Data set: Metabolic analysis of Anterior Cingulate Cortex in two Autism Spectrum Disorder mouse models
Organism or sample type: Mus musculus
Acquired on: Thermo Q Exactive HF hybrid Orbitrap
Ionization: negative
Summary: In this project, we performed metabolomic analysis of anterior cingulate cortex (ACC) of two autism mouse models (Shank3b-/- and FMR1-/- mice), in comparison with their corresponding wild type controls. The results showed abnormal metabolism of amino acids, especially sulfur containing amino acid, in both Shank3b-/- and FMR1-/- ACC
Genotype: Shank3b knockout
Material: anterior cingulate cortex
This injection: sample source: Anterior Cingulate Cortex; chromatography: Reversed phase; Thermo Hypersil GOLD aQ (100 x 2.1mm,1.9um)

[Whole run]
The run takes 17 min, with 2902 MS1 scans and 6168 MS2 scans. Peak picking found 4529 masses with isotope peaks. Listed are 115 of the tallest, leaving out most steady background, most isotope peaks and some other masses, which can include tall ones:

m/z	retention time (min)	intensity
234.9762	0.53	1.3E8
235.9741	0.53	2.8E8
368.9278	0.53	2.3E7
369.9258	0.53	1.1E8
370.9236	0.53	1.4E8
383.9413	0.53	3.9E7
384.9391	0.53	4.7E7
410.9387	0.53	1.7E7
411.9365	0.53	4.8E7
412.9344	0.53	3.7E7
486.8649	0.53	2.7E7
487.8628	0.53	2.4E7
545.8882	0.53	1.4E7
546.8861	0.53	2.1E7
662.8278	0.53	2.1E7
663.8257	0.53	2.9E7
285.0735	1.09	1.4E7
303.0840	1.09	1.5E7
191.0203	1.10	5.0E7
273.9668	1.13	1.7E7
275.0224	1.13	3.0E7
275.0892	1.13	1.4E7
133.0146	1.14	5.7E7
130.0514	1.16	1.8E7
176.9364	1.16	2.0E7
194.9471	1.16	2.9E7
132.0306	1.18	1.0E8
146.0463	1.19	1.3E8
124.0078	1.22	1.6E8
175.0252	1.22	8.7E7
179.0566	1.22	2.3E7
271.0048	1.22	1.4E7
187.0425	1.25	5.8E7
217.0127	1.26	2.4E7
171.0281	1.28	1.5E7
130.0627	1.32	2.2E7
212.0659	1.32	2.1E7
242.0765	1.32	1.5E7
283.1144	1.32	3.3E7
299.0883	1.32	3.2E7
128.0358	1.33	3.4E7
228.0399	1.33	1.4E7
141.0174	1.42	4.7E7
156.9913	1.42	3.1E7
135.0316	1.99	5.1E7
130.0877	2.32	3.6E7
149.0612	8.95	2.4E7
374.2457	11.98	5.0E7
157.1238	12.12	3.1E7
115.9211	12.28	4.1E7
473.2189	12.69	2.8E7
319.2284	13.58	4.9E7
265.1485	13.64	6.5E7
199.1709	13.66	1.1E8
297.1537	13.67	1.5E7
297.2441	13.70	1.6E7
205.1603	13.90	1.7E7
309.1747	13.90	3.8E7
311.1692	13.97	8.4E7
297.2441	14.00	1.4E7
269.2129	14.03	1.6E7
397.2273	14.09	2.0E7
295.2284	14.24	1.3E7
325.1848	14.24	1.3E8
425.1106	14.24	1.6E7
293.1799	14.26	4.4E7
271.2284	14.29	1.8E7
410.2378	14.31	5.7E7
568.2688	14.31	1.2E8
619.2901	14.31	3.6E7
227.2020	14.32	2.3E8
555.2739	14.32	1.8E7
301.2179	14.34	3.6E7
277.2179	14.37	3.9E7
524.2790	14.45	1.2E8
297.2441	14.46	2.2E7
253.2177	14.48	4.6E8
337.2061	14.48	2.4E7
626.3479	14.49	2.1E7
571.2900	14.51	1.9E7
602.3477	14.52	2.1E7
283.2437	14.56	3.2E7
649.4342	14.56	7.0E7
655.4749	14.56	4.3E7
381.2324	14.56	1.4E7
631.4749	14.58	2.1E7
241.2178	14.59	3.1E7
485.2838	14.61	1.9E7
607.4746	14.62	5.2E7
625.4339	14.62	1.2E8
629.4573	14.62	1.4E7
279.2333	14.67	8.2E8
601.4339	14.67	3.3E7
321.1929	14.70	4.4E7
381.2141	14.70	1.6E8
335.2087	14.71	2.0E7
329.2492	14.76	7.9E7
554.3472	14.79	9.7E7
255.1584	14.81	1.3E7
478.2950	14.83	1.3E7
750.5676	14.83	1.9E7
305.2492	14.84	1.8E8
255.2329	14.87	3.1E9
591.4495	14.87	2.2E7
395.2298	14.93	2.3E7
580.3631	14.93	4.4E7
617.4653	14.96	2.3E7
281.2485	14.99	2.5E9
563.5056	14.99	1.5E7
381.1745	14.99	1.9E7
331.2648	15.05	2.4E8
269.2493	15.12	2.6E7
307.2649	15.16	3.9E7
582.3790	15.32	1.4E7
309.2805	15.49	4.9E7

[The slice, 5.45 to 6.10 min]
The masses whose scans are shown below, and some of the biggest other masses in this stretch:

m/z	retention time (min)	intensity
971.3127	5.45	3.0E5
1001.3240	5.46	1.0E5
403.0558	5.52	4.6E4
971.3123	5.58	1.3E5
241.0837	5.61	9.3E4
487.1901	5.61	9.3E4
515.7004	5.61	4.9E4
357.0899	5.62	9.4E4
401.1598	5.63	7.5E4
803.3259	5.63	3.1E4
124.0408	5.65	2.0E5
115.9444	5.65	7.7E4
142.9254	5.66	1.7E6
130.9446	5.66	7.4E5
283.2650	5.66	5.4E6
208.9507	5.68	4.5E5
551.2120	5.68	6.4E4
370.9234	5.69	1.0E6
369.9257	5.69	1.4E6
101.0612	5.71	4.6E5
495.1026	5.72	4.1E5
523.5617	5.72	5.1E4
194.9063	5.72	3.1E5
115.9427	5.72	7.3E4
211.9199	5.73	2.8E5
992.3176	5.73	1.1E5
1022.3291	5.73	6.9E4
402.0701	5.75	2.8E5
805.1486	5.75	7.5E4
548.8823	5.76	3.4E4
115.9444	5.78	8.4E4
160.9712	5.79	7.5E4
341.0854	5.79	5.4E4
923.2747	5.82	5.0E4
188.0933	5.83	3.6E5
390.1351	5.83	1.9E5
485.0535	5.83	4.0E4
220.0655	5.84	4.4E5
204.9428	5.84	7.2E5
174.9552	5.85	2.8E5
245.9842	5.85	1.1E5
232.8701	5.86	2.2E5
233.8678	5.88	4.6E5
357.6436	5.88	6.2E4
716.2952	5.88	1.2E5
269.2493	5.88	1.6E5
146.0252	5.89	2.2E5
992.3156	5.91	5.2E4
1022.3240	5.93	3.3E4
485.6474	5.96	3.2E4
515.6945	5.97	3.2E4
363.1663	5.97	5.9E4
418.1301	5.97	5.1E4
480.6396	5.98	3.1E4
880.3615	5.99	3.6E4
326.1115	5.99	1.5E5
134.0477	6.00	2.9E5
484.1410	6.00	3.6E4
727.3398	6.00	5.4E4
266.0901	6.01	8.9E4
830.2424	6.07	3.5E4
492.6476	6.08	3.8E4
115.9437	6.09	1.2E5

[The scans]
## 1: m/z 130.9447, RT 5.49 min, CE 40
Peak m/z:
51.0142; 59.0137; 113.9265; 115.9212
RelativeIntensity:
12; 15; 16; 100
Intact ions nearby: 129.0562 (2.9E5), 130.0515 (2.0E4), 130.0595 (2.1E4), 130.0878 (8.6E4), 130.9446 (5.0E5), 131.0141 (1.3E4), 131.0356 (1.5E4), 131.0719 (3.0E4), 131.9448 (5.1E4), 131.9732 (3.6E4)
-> Likely inorganic or metal-containing ion. (p = 0.80)

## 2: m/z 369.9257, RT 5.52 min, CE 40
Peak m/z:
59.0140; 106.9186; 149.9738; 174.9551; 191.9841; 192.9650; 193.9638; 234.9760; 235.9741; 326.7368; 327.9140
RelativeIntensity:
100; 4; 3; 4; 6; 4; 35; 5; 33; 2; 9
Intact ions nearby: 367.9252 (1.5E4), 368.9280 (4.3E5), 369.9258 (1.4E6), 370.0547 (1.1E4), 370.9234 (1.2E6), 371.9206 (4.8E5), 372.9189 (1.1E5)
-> Likely inorganic or metal-containing ion. (p = 0.80)

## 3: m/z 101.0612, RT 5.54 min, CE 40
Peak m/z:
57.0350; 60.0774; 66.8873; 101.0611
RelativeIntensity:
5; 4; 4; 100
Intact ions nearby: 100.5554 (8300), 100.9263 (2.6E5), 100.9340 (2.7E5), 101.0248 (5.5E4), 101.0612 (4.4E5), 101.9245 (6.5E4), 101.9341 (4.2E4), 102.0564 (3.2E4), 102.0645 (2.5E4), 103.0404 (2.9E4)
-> Likely formula C5H10O2 ([M-H]-, ion C5H9O2-). The spectrum may be mixed.

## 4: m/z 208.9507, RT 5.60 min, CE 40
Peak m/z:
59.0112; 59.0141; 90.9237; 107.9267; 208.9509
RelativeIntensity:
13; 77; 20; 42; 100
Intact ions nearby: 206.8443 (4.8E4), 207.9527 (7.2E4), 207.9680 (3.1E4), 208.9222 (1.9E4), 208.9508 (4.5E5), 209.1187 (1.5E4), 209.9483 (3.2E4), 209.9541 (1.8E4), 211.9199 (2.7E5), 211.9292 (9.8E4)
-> Likely inorganic or metal-containing ion. A better scan would help confirm this. (p = 0.78)

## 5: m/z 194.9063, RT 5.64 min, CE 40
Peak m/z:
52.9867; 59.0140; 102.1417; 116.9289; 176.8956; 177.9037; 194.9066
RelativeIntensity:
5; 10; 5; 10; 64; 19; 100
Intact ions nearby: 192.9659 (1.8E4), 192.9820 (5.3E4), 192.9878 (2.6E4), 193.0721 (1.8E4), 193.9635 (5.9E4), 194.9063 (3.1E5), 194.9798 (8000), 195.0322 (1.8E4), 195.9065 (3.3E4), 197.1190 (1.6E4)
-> Likely inorganic or metal-containing ion. (p = 0.80)

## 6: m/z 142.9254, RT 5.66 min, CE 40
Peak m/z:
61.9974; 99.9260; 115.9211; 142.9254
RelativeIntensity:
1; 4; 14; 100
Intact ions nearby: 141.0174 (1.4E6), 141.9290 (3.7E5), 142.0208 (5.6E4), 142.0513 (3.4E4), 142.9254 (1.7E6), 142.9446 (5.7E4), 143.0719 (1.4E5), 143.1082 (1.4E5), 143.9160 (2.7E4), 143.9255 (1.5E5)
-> Tentative composition C3BrN2-. A better scan would help confirm this.

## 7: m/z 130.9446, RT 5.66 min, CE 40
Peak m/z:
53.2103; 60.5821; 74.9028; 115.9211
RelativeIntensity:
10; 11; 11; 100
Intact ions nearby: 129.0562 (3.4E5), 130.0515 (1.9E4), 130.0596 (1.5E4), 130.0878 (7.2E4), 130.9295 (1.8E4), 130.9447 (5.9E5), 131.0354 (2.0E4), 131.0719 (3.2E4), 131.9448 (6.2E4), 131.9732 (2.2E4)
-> Likely inorganic or metal-containing ion. A better scan would help confirm this. (p = 0.78)

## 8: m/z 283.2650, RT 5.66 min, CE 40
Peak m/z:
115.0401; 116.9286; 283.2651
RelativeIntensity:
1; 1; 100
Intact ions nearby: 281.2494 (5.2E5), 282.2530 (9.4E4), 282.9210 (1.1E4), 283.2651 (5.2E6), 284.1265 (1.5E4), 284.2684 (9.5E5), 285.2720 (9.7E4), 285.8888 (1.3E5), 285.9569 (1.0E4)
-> Tentative composition C18H35O2-. A better scan would help confirm this.

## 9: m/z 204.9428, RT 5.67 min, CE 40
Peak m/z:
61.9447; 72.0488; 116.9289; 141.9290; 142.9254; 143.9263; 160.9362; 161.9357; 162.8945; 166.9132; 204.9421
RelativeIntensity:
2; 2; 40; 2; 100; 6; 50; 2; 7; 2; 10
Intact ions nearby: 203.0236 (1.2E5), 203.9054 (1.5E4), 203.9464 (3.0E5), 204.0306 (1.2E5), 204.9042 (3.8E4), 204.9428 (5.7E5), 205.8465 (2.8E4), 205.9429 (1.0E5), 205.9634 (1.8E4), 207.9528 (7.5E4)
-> Likely inorganic or metal-containing ion. (p = 0.80)

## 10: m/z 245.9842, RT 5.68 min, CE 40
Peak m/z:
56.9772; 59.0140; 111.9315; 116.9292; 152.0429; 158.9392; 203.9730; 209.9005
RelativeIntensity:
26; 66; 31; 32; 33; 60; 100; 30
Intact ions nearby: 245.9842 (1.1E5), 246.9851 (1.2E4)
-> Likely inorganic or metal-containing ion. (p = 0.80)

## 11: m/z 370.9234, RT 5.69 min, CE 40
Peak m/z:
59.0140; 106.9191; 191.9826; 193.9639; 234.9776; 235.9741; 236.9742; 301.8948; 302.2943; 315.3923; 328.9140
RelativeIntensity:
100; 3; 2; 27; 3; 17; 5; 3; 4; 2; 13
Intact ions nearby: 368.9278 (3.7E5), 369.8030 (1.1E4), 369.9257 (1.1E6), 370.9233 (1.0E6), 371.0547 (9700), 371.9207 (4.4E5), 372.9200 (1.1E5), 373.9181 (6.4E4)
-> Likely inorganic or metal-containing ion. (p = 0.80)

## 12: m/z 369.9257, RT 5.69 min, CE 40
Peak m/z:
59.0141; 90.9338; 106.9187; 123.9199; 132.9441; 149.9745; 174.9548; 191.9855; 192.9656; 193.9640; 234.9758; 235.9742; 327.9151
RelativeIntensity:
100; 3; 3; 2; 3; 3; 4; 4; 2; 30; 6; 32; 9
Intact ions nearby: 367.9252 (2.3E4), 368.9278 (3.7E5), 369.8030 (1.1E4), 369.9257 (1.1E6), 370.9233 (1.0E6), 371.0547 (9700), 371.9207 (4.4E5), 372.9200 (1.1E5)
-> Likely inorganic or metal-containing ion. (p = 0.80)

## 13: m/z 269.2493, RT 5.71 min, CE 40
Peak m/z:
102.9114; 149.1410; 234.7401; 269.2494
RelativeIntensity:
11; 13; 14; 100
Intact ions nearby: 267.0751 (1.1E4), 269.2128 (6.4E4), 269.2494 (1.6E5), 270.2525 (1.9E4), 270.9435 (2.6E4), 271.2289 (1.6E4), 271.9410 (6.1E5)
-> The ion is C17H33O2-.

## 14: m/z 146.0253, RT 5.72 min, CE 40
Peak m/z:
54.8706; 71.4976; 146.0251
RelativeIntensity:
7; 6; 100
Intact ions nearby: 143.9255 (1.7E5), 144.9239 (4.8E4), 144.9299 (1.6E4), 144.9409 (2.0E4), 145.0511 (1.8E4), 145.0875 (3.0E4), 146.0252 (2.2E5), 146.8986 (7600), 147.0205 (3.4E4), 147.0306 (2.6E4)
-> Tentative composition C8H4NO2-. A better scan would help confirm this.

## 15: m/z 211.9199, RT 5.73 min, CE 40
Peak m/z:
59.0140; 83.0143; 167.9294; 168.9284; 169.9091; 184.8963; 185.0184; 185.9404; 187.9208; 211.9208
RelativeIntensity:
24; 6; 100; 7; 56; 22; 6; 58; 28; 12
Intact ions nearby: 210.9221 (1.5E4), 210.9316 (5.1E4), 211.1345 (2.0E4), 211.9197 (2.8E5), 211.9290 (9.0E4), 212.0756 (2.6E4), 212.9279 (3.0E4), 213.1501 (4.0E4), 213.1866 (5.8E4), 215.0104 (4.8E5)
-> Likely inorganic or metal-containing ion. (p = 0.80)

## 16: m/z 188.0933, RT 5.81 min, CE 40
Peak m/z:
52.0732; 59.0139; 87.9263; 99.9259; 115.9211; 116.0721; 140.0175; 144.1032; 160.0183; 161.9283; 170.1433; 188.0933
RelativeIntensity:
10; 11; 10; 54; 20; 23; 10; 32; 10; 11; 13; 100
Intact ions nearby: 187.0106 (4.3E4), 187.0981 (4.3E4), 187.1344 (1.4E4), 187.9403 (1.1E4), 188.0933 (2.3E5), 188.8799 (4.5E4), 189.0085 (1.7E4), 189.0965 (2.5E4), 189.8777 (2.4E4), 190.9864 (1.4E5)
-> Likely formula C8H15NO4 ([M-H]-, ion C8H14NO4-).

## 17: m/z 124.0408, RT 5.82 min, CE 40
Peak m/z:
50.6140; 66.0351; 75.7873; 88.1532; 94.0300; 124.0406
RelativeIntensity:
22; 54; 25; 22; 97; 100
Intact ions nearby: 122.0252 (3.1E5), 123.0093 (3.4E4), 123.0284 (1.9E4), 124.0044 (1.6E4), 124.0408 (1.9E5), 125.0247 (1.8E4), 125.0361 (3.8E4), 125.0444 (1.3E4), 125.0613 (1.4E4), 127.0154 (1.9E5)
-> Likely formula C6H7NO2 ([M-H]-, ion C6H6NO2-). (p = 0.99). Likely class: Organooxygen compounds.
Chance of each structure for C6H7NO2 [M-H]-:
  5-(hydroxymethyl)-1H-pyrrole-2-carbaldehyde, O=Cc1ccc(CO)[nH]1 (33%)
  4-(hydroxymethyl)-1H-pyrrole-2-carbaldehyde, O=Cc1cc(CO)c[nH]1 (11%)
  3-(hydroxymethyl)-1H-pyrrole-2-carbaldehyde, O=Cc1[nH]ccc1CO (3%)
  none of these (53%)
Fragment ions:
  m/z 124.0406 C6H6NO2- (precursor)
  m/z 94.0300 C5H4NO- loss of CH2O
  m/z 66.0351 C4H4N- loss of C2H2O2

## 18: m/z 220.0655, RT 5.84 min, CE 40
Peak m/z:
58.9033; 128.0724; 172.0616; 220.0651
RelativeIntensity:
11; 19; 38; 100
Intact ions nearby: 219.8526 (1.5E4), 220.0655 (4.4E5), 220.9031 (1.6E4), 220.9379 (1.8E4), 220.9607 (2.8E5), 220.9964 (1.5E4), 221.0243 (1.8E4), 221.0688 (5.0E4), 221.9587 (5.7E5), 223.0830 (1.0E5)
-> Likely formula C8H15NO4S ([M-H]-, ion C8H14NO4S-). (p = 0.73). Likely class: Carboxylic acids and derivatives.
Chance of each structure for C8H15NO4S [M-H]-:
  CSC(C)(C)C(NC(=O)CO)C(=O)O (in silico) (9%)
  2-[(2-methoxyacetyl)amino]-4-methylsulfanylbutanoic acid, COCC(=O)NC(CCSC)C(=O)O (7%)
  2-(1-carboxyethylamino)-4-methylsulfanylbutanoic acid, CSCCC(NC(C)C(=O)O)C(=O)O (5%)
  none of these (79%)
Fragment ions:
  m/z 220.0651 C8H14NO4S- (precursor)
  m/z 172.0616 C7H10NO4- loss of CH4S
  m/z 128.0724 C6H10NO2- loss of C2H4O2S

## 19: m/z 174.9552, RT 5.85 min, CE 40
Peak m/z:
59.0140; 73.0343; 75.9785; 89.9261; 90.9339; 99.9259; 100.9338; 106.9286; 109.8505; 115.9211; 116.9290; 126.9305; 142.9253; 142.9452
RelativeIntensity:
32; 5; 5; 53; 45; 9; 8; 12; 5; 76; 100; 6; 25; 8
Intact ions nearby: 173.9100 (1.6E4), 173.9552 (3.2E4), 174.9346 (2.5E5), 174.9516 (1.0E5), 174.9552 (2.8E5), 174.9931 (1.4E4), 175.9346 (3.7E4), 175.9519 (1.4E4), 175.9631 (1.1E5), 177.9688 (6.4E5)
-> Likely inorganic or metal-containing ion. (p = 0.80) The spectrum may be mixed.

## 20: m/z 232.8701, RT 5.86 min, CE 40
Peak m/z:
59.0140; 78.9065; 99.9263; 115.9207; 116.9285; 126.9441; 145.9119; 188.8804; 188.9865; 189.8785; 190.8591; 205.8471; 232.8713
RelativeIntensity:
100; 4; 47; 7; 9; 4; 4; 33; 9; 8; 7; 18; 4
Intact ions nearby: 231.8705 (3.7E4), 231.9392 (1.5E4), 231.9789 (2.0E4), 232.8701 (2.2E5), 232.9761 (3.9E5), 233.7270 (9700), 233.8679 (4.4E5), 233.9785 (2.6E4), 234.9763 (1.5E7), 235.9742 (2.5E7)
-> Likely inorganic or metal-containing ion. (p = 0.80) The spectrum may be mixed.

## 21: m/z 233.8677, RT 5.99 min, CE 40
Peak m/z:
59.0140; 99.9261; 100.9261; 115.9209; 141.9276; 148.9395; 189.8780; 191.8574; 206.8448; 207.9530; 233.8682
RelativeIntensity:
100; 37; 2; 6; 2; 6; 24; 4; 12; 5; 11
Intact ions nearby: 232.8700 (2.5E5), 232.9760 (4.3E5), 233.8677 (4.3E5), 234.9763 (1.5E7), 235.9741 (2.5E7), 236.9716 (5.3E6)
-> Likely inorganic or metal-containing ion. (p = 0.80)

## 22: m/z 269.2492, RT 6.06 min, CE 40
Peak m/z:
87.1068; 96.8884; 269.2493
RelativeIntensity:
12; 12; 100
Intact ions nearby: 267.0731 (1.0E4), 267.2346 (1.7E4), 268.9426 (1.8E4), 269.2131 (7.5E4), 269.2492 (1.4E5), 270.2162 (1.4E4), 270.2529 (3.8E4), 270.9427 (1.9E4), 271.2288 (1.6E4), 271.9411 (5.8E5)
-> Tentative composition C17H33O2-. A better scan would help confirm this.

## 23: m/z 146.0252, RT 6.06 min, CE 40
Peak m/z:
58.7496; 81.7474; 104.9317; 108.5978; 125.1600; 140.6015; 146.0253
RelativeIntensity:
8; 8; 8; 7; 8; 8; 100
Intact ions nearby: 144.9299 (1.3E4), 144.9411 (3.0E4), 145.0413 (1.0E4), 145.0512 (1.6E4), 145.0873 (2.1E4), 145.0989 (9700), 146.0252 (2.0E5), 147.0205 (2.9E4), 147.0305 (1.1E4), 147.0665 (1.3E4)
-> Tentative composition C8H4NO2-. A better scan would help confirm this.

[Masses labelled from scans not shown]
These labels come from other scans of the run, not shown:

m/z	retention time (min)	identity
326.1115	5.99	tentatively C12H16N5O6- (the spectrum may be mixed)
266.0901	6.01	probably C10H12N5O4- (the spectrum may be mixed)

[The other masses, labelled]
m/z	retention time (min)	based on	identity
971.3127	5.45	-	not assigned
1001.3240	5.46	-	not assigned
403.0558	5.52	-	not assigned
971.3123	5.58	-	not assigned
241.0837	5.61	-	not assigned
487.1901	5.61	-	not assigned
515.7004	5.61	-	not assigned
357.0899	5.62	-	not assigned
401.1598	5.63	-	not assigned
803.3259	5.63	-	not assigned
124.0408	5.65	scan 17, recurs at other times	probably C6H7NO2 [M-H]- (perhaps background, or a peak's tail)
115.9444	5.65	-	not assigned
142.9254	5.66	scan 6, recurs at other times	tentatively C3BrN2- (perhaps background, or a peak's tail)
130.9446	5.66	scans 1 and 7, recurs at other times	probably an inorganic or metal-containing ion (perhaps background, or a peak's tail)
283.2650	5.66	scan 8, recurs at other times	tentatively C18H35O2- (perhaps background, or a peak's tail)
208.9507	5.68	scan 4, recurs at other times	probably an inorganic or metal-containing ion (perhaps background, or a peak's tail)
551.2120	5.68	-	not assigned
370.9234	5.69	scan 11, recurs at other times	probably an inorganic or metal-containing ion (perhaps background, or a peak's tail)
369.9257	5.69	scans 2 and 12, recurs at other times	probably an inorganic or metal-containing ion (perhaps background, or a peak's tail)
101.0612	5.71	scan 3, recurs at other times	probably C5H10O2 [M-H]- (the spectrum may be mixed) (perhaps background, or a peak's tail)
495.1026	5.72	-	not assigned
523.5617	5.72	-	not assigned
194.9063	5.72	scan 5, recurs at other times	probably an inorganic or metal-containing ion (perhaps background, or a peak's tail)
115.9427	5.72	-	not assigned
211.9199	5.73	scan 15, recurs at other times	probably an inorganic or metal-containing ion (perhaps background, or a peak's tail)
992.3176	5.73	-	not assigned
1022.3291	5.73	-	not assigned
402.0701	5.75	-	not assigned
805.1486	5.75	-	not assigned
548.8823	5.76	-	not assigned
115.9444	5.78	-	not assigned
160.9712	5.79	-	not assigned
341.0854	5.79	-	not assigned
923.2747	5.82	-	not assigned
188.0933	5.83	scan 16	probably C8H15NO4 [M-H]-
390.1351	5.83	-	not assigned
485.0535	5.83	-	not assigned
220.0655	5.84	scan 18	probably C8H15NO4S [M-H]-
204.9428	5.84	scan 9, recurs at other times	probably an inorganic or metal-containing ion (perhaps background, or a peak's tail)
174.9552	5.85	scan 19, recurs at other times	probably an inorganic or metal-containing ion (perhaps background, or a peak's tail)
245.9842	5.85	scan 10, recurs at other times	probably an inorganic or metal-containing ion (perhaps background, or a peak's tail)
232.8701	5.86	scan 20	probably an inorganic or metal-containing ion
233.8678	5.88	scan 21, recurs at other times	probably an inorganic or metal-containing ion (perhaps background, or a peak's tail)
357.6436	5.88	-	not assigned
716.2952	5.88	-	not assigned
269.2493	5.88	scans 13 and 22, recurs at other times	probably C17H33O2- (perhaps background, or a peak's tail)
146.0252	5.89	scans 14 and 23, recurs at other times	tentatively C8H4NO2- (perhaps background, or a peak's tail)
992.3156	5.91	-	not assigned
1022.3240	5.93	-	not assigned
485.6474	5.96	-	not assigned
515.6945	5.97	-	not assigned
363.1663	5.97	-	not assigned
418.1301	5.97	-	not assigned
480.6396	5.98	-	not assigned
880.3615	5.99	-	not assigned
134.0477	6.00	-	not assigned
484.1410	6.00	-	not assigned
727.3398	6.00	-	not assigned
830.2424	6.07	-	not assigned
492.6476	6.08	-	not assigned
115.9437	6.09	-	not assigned